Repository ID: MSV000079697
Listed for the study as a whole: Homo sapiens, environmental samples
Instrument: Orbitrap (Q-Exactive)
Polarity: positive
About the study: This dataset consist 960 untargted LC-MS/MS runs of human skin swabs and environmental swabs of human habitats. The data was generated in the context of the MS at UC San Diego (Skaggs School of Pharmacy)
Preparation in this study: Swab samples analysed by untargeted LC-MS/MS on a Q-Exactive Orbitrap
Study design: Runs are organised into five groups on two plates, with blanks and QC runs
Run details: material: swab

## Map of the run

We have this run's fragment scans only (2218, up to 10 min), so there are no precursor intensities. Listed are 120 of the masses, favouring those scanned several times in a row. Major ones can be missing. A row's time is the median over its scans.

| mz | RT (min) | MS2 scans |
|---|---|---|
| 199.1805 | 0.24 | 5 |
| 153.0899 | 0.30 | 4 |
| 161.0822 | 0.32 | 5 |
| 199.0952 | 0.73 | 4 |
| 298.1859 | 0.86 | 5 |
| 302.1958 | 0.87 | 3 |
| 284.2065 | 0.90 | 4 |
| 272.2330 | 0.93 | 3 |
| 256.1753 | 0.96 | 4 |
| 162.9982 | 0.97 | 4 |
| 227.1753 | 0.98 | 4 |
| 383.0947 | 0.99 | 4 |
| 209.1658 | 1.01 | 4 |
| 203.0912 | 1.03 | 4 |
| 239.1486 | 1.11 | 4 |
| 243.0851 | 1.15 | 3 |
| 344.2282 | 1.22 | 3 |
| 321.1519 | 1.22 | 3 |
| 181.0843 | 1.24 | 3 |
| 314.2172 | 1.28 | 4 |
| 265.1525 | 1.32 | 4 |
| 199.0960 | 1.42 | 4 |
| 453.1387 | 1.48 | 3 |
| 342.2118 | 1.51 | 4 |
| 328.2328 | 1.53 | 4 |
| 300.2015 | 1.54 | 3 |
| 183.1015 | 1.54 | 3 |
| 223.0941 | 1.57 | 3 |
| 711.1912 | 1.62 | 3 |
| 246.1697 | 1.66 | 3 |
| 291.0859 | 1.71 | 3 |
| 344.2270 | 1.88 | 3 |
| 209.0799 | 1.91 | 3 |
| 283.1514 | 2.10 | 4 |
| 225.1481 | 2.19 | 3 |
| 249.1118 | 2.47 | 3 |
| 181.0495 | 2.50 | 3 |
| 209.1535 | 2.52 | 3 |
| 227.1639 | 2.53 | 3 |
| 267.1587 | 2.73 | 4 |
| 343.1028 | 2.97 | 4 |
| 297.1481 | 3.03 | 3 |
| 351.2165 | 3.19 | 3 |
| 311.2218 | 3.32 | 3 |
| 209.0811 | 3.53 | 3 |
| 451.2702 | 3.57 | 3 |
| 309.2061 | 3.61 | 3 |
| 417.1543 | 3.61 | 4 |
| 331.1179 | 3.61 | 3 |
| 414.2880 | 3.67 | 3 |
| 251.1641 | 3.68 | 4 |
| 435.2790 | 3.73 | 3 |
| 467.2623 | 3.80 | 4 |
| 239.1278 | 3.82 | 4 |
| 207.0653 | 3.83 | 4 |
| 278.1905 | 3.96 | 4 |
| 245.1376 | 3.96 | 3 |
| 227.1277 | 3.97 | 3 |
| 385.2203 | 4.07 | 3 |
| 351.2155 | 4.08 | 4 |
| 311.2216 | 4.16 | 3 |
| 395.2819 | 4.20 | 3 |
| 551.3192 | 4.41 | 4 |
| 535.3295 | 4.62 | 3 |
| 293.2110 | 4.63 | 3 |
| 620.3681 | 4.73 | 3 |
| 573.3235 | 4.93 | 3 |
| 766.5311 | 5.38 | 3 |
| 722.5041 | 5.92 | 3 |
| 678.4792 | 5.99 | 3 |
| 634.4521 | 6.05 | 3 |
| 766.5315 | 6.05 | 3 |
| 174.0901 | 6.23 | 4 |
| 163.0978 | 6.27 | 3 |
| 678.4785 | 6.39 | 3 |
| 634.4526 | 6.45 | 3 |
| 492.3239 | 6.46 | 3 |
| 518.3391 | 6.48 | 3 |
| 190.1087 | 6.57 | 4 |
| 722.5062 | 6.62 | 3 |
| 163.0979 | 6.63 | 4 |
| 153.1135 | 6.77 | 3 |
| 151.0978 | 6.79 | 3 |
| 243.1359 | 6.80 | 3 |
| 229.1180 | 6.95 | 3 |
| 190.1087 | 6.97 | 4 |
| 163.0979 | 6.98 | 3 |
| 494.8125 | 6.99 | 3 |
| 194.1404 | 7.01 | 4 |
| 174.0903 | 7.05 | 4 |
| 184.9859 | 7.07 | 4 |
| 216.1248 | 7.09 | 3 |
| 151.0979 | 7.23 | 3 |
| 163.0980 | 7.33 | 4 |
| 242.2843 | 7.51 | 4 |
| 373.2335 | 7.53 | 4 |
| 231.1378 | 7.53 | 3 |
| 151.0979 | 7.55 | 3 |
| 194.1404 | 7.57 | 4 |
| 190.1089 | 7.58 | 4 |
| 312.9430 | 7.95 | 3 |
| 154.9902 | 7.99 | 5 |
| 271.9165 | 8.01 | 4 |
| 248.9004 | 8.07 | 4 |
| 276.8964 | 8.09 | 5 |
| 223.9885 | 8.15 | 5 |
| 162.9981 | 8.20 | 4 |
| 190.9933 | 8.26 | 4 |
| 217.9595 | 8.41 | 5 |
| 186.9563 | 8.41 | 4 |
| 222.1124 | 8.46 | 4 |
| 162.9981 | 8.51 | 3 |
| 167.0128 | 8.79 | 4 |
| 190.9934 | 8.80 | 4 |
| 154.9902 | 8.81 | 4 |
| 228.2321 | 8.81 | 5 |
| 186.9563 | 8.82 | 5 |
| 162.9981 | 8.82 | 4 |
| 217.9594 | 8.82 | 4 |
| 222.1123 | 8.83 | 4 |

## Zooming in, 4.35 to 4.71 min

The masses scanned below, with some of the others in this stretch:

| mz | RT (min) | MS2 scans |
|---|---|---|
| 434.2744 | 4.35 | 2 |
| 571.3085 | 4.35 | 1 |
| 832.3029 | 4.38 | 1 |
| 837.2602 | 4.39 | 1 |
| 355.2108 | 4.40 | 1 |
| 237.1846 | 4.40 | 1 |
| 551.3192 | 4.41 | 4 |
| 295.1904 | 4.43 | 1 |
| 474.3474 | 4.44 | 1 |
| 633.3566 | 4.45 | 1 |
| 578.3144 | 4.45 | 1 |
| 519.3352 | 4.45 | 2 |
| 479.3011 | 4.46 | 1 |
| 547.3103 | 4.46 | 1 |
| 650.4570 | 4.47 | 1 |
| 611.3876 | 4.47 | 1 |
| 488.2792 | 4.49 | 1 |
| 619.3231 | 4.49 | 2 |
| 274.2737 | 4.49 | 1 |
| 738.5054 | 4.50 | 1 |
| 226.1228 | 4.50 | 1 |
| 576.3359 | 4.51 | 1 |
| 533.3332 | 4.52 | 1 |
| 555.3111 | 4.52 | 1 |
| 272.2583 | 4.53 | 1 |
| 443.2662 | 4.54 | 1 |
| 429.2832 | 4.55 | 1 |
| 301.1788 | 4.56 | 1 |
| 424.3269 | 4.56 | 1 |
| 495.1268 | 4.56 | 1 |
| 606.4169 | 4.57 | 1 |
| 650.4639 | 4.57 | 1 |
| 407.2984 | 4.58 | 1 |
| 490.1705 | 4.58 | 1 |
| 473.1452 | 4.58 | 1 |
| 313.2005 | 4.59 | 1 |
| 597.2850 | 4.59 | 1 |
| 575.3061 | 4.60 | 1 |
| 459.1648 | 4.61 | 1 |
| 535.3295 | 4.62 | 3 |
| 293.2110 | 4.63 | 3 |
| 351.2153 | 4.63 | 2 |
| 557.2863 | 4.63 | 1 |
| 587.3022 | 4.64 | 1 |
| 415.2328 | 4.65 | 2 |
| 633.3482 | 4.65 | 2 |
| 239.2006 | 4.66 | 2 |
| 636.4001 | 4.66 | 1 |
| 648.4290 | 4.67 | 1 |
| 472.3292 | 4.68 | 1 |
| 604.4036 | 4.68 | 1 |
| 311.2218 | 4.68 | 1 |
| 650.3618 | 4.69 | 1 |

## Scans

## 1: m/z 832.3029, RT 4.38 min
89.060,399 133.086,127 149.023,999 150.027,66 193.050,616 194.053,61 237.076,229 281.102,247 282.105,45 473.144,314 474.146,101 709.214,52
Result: C40H50NO18+; most likely C40H46O18 as [M+NH4]+. No structure assigned. Estimated probability 0.82.
Ranked candidates for C40H46O18 [M+NH4]+:
  O=C(OCCOCCO)c1ccc(C(=O)OCCOCCOC(=O)c2ccc(C(=O)OCCOCCOC(=O)c3ccc(C(=O)OCCOCCO)cc3)cc2)cc1 (0.10)
  O=C(OCCOCCO)c1ccccc1C(=O)OCCOCCOC(=O)c1ccccc1C(=O)OCCOCCOC(=O)c1ccccc1C(=O)OCCOCCO (in silico) (0.06)
  O=C(OCCOCCOCCO)c1ccccc1C(=O)OCCOC(=O)c1ccccc1C(=O)OCCOC(=O)c1ccccc1C(=O)OCCOCCOCCO (in silico) (0.03)
  other (0.81)
Assigned peaks:
  89.060 C4H9O2+
  149.023 C8H5O3+
  193.050 C10H9O4+
  237.076 C12H13O5+
  281.102 C14H17O6+
  473.144 C24H25O10+

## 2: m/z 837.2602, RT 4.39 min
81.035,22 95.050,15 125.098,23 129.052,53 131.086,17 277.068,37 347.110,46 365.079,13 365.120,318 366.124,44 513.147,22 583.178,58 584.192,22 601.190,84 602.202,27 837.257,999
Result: Elutes with scan 1, and together they fit one molecule, C40H46O18, as [M+NH4]+ there and [M+Na]+ here. The ion is then C40H46NaO18+.
Ranked candidates for C40H46O18 [M+Na]+:
  O=C(OCCOCCO)c1ccccc1C(=O)OCCOCCOC(=O)c1ccccc1C(=O)OCCOCCOC(=O)c1ccccc1C(=O)OCCOCCO (in silico) (0.11)
  COCC(O)COC(=O)c1ccccc1C(=O)OCCOCCOC(=O)c1ccccc1C(=O)OCCOCCOC(=O)c1ccccc1C(=O)OCC(O)COC (in silico) (0.03)
  other (0.86)
Assigned peaks:
  95.050 C6H7O+
  129.052 C4H10NaO3+
  131.086 C10H11+
  277.068 C12H14NaO6+
  347.110 C16H20NaO7+
  365.079 C22H14NaO4+
  365.120 C16H22NaO8+
  513.147 C19H29O16+
  583.178 C28H32NaO12+
  837.257 precursor

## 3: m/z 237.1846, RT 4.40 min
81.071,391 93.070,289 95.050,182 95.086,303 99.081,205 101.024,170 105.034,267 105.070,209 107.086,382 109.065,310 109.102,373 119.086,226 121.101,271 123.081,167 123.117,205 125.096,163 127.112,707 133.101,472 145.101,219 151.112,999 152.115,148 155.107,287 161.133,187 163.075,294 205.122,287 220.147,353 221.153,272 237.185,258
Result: Ion formula C15H25O2+; adduct and structure open. Estimated probability 1.00.
Assigned peaks:
  81.071 C6H9+
  93.070 C7H9+
  95.050 C6H7O+
  95.086 C7H11+
  99.081 C6H11O+
  105.034 C7H5O+
  105.070 C8H9+
  107.086 C8H11+
  109.065 C7H9O+
  109.102 C8H13+
  119.086 C9H11+
  121.101 C9H13+
  123.081 C8H11O+
  123.117 C9H15+
  125.096 C8H13O+
  127.112 C8H15O+
  151.112 C10H15O+
  155.107 C9H15O2+
  161.133 C12H17+
  221.153 C14H21O2+
  237.185 precursor

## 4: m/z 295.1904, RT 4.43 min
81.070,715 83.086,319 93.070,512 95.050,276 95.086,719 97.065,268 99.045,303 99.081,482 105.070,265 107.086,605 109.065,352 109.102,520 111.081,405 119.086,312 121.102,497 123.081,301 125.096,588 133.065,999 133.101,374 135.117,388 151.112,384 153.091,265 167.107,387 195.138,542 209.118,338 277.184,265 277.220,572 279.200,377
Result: C17H27O4+; most likely C17H26O4 as [M+H]+. No structure assigned. Estimated probability 0.81.
Assigned peaks:
  81.070 C6H9+
  83.086 C6H11+
  93.070 C7H9+
  95.050 C6H7O+
  95.086 C7H11+
  97.065 C6H9O+
  99.045 C5H7O2+
  99.081 C6H11O+
  105.070 C8H9+
  107.086 C8H11+
  109.065 C7H9O+
  109.102 C8H13+
  111.081 C7H11O+
  119.086 C9H11+
  121.102 C9H13+
  123.081 C8H11O+
  125.096 C8H13O+
  133.065 C9H9O+
  135.117 C10H15+
  151.112 C10H15O+
  153.091 C9H13O2+
  167.107 C10H15O2+
  195.138 C12H19O2+
  209.118 C12H17O3+

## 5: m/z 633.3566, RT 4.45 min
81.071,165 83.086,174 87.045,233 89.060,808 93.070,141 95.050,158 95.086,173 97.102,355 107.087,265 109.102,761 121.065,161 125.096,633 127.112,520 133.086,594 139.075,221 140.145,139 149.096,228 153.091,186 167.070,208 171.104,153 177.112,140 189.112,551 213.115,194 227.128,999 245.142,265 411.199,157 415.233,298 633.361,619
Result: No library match. No formula scored well. Low-mass fragments fit 125.096 C8H13O+, 121.065 C8H9O+, 109.102 C8H13+, 97.102 C7H13+, 95.086 C7H11+, 95.050 C6H7O+, 93.070 C7H9+, 89.060 C4H9O2+, 87.045 C4H7O2+, 83.086 C6H11+, 81.071 C6H9+. Commonly read as 89.060 (polyethylene glycol unit), though other structures fit.

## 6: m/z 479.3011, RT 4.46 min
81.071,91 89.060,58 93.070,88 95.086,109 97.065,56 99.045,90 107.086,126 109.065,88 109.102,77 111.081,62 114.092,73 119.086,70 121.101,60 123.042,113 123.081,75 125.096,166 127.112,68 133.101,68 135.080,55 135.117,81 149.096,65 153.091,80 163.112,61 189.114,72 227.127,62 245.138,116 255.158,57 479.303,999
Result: Ion formula probably C23H44NO9+. The selected precursor is its M+1 isotope peak. Estimated probability 0.78.

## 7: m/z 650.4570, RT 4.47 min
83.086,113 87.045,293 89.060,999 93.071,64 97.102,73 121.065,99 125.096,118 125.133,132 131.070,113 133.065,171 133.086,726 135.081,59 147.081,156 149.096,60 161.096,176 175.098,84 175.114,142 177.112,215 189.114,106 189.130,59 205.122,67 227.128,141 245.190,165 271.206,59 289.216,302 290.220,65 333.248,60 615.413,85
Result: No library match. No formula scored well. Low-mass fragments fit 149.096 C10H13O+, 131.070 C6H11O3+, 125.133 C9H17+, 121.065 C8H9O+, 97.102 C7H13+, 93.071 C7H9+, 89.060 C4H9O2+, 87.045 C4H7O2+, 83.086 C6H11+. Commonly read as 89.060 (polyethylene glycol unit), though other structures fit.

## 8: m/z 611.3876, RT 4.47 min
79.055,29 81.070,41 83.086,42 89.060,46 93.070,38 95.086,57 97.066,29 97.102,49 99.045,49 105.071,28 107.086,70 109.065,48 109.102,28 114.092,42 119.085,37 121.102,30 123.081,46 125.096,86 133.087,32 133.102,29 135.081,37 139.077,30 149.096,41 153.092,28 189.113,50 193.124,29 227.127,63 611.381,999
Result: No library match. No formula scored well. Low-mass fragments fit 153.092 C9H13O2+, 149.096 C10H13O+, 125.096 C8H13O+, 123.081 C8H11O+, 119.085 C9H11+, 114.092 C6H12NO+, 109.065 C7H9O+, 107.086 C8H11+, 99.045 C5H7O2+, 97.102 C7H13+, 95.086 C7H11+, 93.070 C7H9+, 89.060 C4H9O2+, 83.086 C6H11+, 81.070 C6H9+. Commonly read as 89.060 (polyethylene glycol unit), though other structures fit.

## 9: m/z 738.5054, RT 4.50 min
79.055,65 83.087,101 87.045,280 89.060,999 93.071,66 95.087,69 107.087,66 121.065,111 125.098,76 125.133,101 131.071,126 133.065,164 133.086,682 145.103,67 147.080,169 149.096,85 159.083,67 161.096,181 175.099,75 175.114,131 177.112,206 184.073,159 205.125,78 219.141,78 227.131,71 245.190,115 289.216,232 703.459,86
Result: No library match. No formula scored well. Low-mass fragments fit 149.096 C10H13O+, 131.071 C6H11O3+, 125.133 C9H17+, 121.065 C8H9O+, 89.060 C4H9O2+, 87.045 C4H7O2+. Commonly read as 89.060 (polyethylene glycol unit), though other structures fit.

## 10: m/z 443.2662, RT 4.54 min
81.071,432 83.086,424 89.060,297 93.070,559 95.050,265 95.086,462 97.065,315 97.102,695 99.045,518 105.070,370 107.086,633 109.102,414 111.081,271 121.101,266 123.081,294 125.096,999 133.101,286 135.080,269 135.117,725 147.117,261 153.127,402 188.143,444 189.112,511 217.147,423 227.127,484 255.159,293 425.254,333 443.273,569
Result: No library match. Candidate ion formulas, none certain: C22H40N2O5P+, score 0.08. Low-mass fragments fit 147.117 C11H15+, 135.117 C10H15+, 125.096 C8H13O+, 123.081 C8H11O+, 121.101 C9H13+, 111.081 C7H11O+, 109.102 C8H13+, 107.086 C8H11+, 105.070 C8H9+, 99.045 C5H7O2+, 97.102 C7H13+, 97.065 C6H9O+, 95.086 C7H11+, 95.050 C6H7O+, 93.070 C7H9+, 89.060 C4H9O2+, 83.086 C6H11+, 81.071 C6H9+. Commonly read as 89.060 (polyethylene glycol unit), though other structures fit.

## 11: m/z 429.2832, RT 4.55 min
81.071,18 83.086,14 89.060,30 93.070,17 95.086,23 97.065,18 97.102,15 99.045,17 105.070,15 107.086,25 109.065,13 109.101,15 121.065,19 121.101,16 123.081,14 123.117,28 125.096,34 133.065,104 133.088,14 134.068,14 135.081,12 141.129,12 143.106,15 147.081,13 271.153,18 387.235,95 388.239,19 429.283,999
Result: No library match. No formula scored well. Low-mass fragments fit 123.117 C9H15+, 123.081 C8H11O+, 121.101 C9H13+, 109.101 C8H13+, 109.065 C7H9O+, 107.086 C8H11+, 105.070 C8H9+, 99.045 C5H7O2+, 97.102 C7H13+, 97.065 C6H9O+, 95.086 C7H11+, 93.070 C7H9+, 89.060 C4H9O2+, 83.086 C6H11+, 81.071 C6H9+. Commonly read as 89.060 (polyethylene glycol unit), though other structures fit.

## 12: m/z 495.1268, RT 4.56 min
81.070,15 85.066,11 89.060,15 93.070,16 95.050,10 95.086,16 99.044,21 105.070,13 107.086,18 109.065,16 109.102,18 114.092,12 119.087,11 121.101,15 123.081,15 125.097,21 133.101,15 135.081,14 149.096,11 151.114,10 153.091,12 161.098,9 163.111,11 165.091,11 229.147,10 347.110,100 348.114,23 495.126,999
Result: Ion formula probably C24H24NaO10+. This ion alone may not settle the call. Estimated probability 0.67.
Assigned peaks:
  81.070 C6H9+
  89.060 C4H9O2+
  93.070 C7H9+
  95.086 C7H11+
  99.044 C5H7O2+
  105.070 C8H9+
  107.086 C8H11+
  109.065 C7H9O+
  109.102 C8H13+
  121.101 C9H13+
  123.081 C8H11O+
  125.097 C8H13O+
  149.096 C10H13O+
  153.091 C9H13O2+
  163.111 C11H15O+
  165.091 C10H13O2+
  347.110 C16H20NaO7+
  495.126 precursor

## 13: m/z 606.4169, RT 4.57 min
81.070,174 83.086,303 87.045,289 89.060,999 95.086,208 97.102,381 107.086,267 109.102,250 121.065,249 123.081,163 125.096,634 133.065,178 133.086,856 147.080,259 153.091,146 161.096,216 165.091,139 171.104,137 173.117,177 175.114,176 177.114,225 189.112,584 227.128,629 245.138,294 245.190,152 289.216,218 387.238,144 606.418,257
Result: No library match. No formula scored well. Low-mass fragments fit 125.096 C8H13O+, 123.081 C8H11O+, 109.102 C8H13+, 107.086 C8H11+, 97.102 C7H13+, 95.086 C7H11+, 89.060 C4H9O2+, 87.045 C4H7O2+, 83.086 C6H11+, 81.070 C6H9+. Commonly read as 89.060 (polyethylene glycol unit), though other structures fit.

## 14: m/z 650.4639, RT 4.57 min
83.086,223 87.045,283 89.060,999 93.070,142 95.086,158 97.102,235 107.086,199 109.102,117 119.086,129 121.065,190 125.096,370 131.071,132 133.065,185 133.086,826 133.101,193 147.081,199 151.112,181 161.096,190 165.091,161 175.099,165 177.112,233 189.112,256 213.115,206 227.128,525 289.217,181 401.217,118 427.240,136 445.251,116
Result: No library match. Candidate ion formulas, none certain: C37H64NO8+, score 0.47; C34H68NO8S+, score 0.09. Low-mass fragments fit 151.112 C10H15O+, 131.071 C6H11O3+, 125.096 C8H13O+, 121.065 C8H9O+, 119.086 C9H11+, 109.102 C8H13+, 107.086 C8H11+, 97.102 C7H13+, 95.086 C7H11+, 93.070 C7H9+, 89.060 C4H9O2+, 87.045 C4H7O2+, 83.086 C6H11+. Commonly read as 89.060 (polyethylene glycol unit), though other structures fit.

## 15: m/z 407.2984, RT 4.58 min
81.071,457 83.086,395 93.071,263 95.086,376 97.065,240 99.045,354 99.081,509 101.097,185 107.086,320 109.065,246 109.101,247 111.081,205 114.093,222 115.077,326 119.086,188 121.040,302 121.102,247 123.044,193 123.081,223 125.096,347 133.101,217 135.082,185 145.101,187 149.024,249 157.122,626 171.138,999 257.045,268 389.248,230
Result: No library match. No formula scored well. Low-mass fragments fit 145.101 C11H13+, 125.096 C8H13O+, 123.081 C8H11O+, 121.102 C9H13+, 119.086 C9H11+, 111.081 C7H11O+, 109.101 C8H13+, 109.065 C7H9O+, 107.086 C8H11+, 101.097 C6H13O+, 99.081 C6H11O+, 99.045 C5H7O2+, 97.065 C6H9O+, 95.086 C7H11+, 93.071 C7H9+, 83.086 C6H11+, 81.071 C6H9+.

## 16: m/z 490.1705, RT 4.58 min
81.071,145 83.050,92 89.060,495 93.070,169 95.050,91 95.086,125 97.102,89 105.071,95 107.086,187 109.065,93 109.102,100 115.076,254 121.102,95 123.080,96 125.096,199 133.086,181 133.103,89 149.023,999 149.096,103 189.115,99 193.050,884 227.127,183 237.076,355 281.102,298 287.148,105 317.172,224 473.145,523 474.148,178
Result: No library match. Candidate ion formulas, none certain: C24H28NO10+, score 0.85. The first would be C24H24O10 as [M+NH4]+. If C24H28NO10+: fragments: 473.145 C24H25O10+, 287.148 C14H23O6+, 281.102 C14H17O6+, 237.076 C12H13O5+, 227.127 C12H19O4+, 193.050 C10H9O4+, 149.096 C10H13O+, 149.023 C8H5O3+, 125.096 C8H13O+, 123.080 C8H11O+, 121.102 C9H13+, 115.076 C6H11O2+, 109.102 C8H13+, 109.065 C7H9O+, 107.086 C8H11+, 97.102 C7H13+, 95.086 C7H11+, 95.050 C6H7O+, 93.070 C7H9+, 89.060 C4H9O2+, 83.050 C5H7O+, 81.071 C6H9+. Precursor loses NH3 to 473.145.

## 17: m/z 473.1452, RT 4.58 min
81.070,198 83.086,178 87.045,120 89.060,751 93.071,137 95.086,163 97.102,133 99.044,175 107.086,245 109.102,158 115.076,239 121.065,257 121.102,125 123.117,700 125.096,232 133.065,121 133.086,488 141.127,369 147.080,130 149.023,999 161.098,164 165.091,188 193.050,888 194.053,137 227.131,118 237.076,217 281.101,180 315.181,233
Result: C24H25O10+; most likely C24H24O10 as [M+H]+. No structure assigned. A better scan would help confirm this. Estimated probability 0.72.
Ranked candidates for C24H24O10 [M+H]+:
  O=C1OCCOCCOC(=O)c2ccccc2C(=O)OCCOCCOC(=O)c2ccccc21 (0.31)
  O=C1OCCOCCOC(=O)c2ccc(cc2)C(=O)OCCOCCOC(=O)c2ccc1cc2 (0.07)
  other (0.62)
Assigned peaks:
  81.070 C6H9+
  83.086 C6H11+
  87.045 C4H7O2+
  89.060 C4H9O2+
  93.071 C7H9+
  95.086 C7H11+
  97.102 C7H13+
  99.044 C5H7O2+
  107.086 C8H11+
  109.102 C8H13+
  115.076 C6H11O2+
  121.065 C8H9O+
  121.102 C9H13+
  123.117 C9H15+
  125.096 C8H13O+
  133.065 C9H9O+
  141.127 C9H17O+
  147.080 C10H11O+
  149.023 C8H5O3+
  165.091 C10H13O2+
  193.050 C10H9O4+
  237.076 C12H13O5+
  281.101 C14H17O6+

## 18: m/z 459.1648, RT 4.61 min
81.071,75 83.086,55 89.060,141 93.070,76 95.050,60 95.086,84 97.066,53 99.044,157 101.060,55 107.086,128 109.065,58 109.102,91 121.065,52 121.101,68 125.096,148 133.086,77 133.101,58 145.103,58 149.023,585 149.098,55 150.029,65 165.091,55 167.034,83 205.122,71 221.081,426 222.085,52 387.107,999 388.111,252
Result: C24H27O9+; most likely C24H26O9 as [M+H]+. No structure assigned. A better scan would help confirm this. Estimated probability 0.71.
Ranked candidates for C24H26O9 [M+H]+:
  O=C(O)c1ccc(C(=O)OCCCCOC(=O)c2ccc(C(=O)OCCCCO)cc2)cc1 (0.25)
  CC(C)(CO)OC(=O)c1ccc(C(=O)OCC(C)(C)OC(=O)c2ccc(C(=O)O)cc2)cc1 (0.03)
  other (0.72)
Assigned peaks:
  81.071 C6H9+
  83.086 C6H11+
  89.060 C4H9O2+
  93.070 C7H9+
  95.050 C6H7O+
  95.086 C7H11+
  97.066 C6H9O+
  99.044 C5H7O2+
  101.060 C5H9O2+
  107.086 C8H11+
  109.065 C7H9O+
  109.102 C8H13+
  121.065 C8H9O+
  121.101 C9H13+
  125.096 C8H13O+
  149.023 C8H5O3+
  165.091 C10H13O2+
  167.034 C8H7O4+
  205.122 C13H17O2+
  221.081 C12H13O4+
  387.107 C20H19O8+

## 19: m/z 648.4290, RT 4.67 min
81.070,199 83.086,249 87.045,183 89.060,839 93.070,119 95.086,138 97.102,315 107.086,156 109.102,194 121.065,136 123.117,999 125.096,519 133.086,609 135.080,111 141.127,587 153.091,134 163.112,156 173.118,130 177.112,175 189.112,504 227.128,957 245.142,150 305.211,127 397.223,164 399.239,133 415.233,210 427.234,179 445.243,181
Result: Ion formula probably C33H62NO11+. This spectrum alone may not be enough to confirm it. Estimated probability 0.62.
Assigned peaks:
  81.070 C6H9+
  83.086 C6H11+
  87.045 C4H7O2+
  89.060 C4H9O2+
  93.070 C7H9+
  95.086 C7H11+
  97.102 C7H13+
  107.086 C8H11+
  109.102 C8H13+
  121.065 C8H9O+
  123.117 C9H15+
  125.096 C8H13O+
  141.127 C9H17O+
  153.091 C9H13O2+
  163.112 C11H15O+
  173.118 C9H17O3+
  177.112 C8H17O4+
  189.112 C9H17O4+
  227.128 C12H19O4+
  245.142 C15H19NO2+•
  305.211 C19H29O3+
  399.239 C21H35O7+
  415.233 C21H35O8+
  445.243 C22H37O9+

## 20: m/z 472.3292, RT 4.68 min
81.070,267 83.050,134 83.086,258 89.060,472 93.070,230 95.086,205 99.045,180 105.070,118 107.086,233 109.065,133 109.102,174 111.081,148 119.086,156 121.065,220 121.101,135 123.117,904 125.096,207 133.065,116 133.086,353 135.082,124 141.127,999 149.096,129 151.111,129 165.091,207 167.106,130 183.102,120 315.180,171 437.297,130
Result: C25H46NO7+; most likely C25H42O7 as [M+NH4]+. No structure assigned. A better scan would help confirm this. Estimated probability 0.84.
Assigned peaks:
  81.070 C6H9+
  83.050 C5H7O+
  83.086 C6H11+
  93.070 C7H9+
  95.086 C7H11+
  99.045 C5H7O2+
  105.070 C8H9+
  107.086 C8H11+
  109.065 C7H9O+
  109.102 C8H13+
  111.081 C7H11O+
  119.086 C9H11+
  121.065 C8H9O+
  121.101 C9H13+
  123.117 C9H15+
  125.096 C8H13O+
  133.065 C9H9O+
  141.127 C9H17O+
  149.096 C10H13O+
  151.111 C10H15O+
  165.091 C10H13O2+
  167.106 C10H15O2+
  183.102 C10H15O3+
  315.180 C16H27O6+

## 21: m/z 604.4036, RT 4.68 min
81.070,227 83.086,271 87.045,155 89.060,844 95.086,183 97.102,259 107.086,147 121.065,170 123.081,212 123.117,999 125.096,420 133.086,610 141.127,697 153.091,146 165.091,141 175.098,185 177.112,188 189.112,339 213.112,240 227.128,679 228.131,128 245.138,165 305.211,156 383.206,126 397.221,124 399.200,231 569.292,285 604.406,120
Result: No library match. Candidate ion formulas, none certain: C31H58NO10+, score 0.33. Low-mass fragments fit 125.096 C8H13O+, 123.117 C9H15+, 123.081 C8H11O+, 121.065 C8H9O+, 107.086 C8H11+, 97.102 C7H13+, 95.086 C7H11+, 89.060 C4H9O2+, 87.045 C4H7O2+, 83.086 C6H11+, 81.070 C6H9+. Commonly read as 89.060 (polyethylene glycol unit), though other structures fit.

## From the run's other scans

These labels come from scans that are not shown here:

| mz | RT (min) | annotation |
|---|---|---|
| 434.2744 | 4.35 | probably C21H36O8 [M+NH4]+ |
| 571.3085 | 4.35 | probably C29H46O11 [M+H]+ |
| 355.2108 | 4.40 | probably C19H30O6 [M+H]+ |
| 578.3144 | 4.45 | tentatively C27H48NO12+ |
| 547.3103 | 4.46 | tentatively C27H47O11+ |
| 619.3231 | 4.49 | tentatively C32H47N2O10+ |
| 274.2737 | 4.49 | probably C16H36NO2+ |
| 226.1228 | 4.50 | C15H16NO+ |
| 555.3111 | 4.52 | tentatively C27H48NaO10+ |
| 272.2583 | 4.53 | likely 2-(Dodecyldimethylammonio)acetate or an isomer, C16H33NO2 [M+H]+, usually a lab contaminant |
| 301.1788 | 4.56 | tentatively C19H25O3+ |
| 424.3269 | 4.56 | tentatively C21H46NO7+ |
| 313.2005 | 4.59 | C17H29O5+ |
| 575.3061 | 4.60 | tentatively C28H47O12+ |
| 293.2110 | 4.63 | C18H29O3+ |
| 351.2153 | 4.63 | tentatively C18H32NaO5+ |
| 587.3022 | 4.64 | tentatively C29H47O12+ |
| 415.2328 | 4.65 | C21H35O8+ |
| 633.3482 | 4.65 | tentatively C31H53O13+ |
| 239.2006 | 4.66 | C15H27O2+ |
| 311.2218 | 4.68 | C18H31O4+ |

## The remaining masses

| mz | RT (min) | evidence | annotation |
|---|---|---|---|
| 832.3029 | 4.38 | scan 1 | probably C40H46O18 [M+NH4]+ |
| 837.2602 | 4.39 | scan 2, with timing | probably [M+Na]+ of the molecule that gives 832.3029 (C40H46O18) |
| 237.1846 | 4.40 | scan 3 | C15H25O2+ |
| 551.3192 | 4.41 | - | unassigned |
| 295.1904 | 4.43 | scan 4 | probably C17H26O4 [M+H]+ |
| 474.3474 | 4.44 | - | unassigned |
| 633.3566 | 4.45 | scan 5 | unassigned |
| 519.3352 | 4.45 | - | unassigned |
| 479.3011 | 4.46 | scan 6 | perhaps an isotope peak of C23H44NO9+ |
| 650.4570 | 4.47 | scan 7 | unassigned |
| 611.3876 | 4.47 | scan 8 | unassigned |
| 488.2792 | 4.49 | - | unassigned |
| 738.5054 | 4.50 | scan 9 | unassigned |
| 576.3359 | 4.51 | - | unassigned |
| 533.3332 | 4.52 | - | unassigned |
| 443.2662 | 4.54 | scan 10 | unassigned |
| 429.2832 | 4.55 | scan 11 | unassigned |
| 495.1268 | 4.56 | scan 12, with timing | probably [M+Na]+ of the molecule that gives 473.1452 (C24H24O10) |
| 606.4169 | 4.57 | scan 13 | unassigned |
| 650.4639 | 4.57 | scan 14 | unassigned |
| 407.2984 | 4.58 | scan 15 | unassigned |
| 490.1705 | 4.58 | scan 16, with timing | probably [M+NH4]+ of the molecule that gives 473.1452 (C24H24O10) |
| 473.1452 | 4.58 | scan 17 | probably C24H24O10 [M+H]+ |
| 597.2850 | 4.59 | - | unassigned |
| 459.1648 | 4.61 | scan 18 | probably C24H26O9 [M+H]+ |
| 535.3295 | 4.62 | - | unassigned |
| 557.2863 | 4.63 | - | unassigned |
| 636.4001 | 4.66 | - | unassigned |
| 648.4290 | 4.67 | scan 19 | tentatively C33H62NO11+ |
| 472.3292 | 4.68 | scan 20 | probably C25H42O7 [M+NH4]+ |
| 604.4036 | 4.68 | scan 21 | unassigned |
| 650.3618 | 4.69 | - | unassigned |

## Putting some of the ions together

- At 4.38 min, 2 masses probably come from one molecule, C40H46O18: 832.3029 [M+NH4]+ and 837.2602 [M+Na]+.
- At 4.58 min, 3 masses probably come from one molecule, C24H24O10: 473.1452 [M+H]+, 495.1268 [M+Na]+ and 490.1705 [M+NH4]+.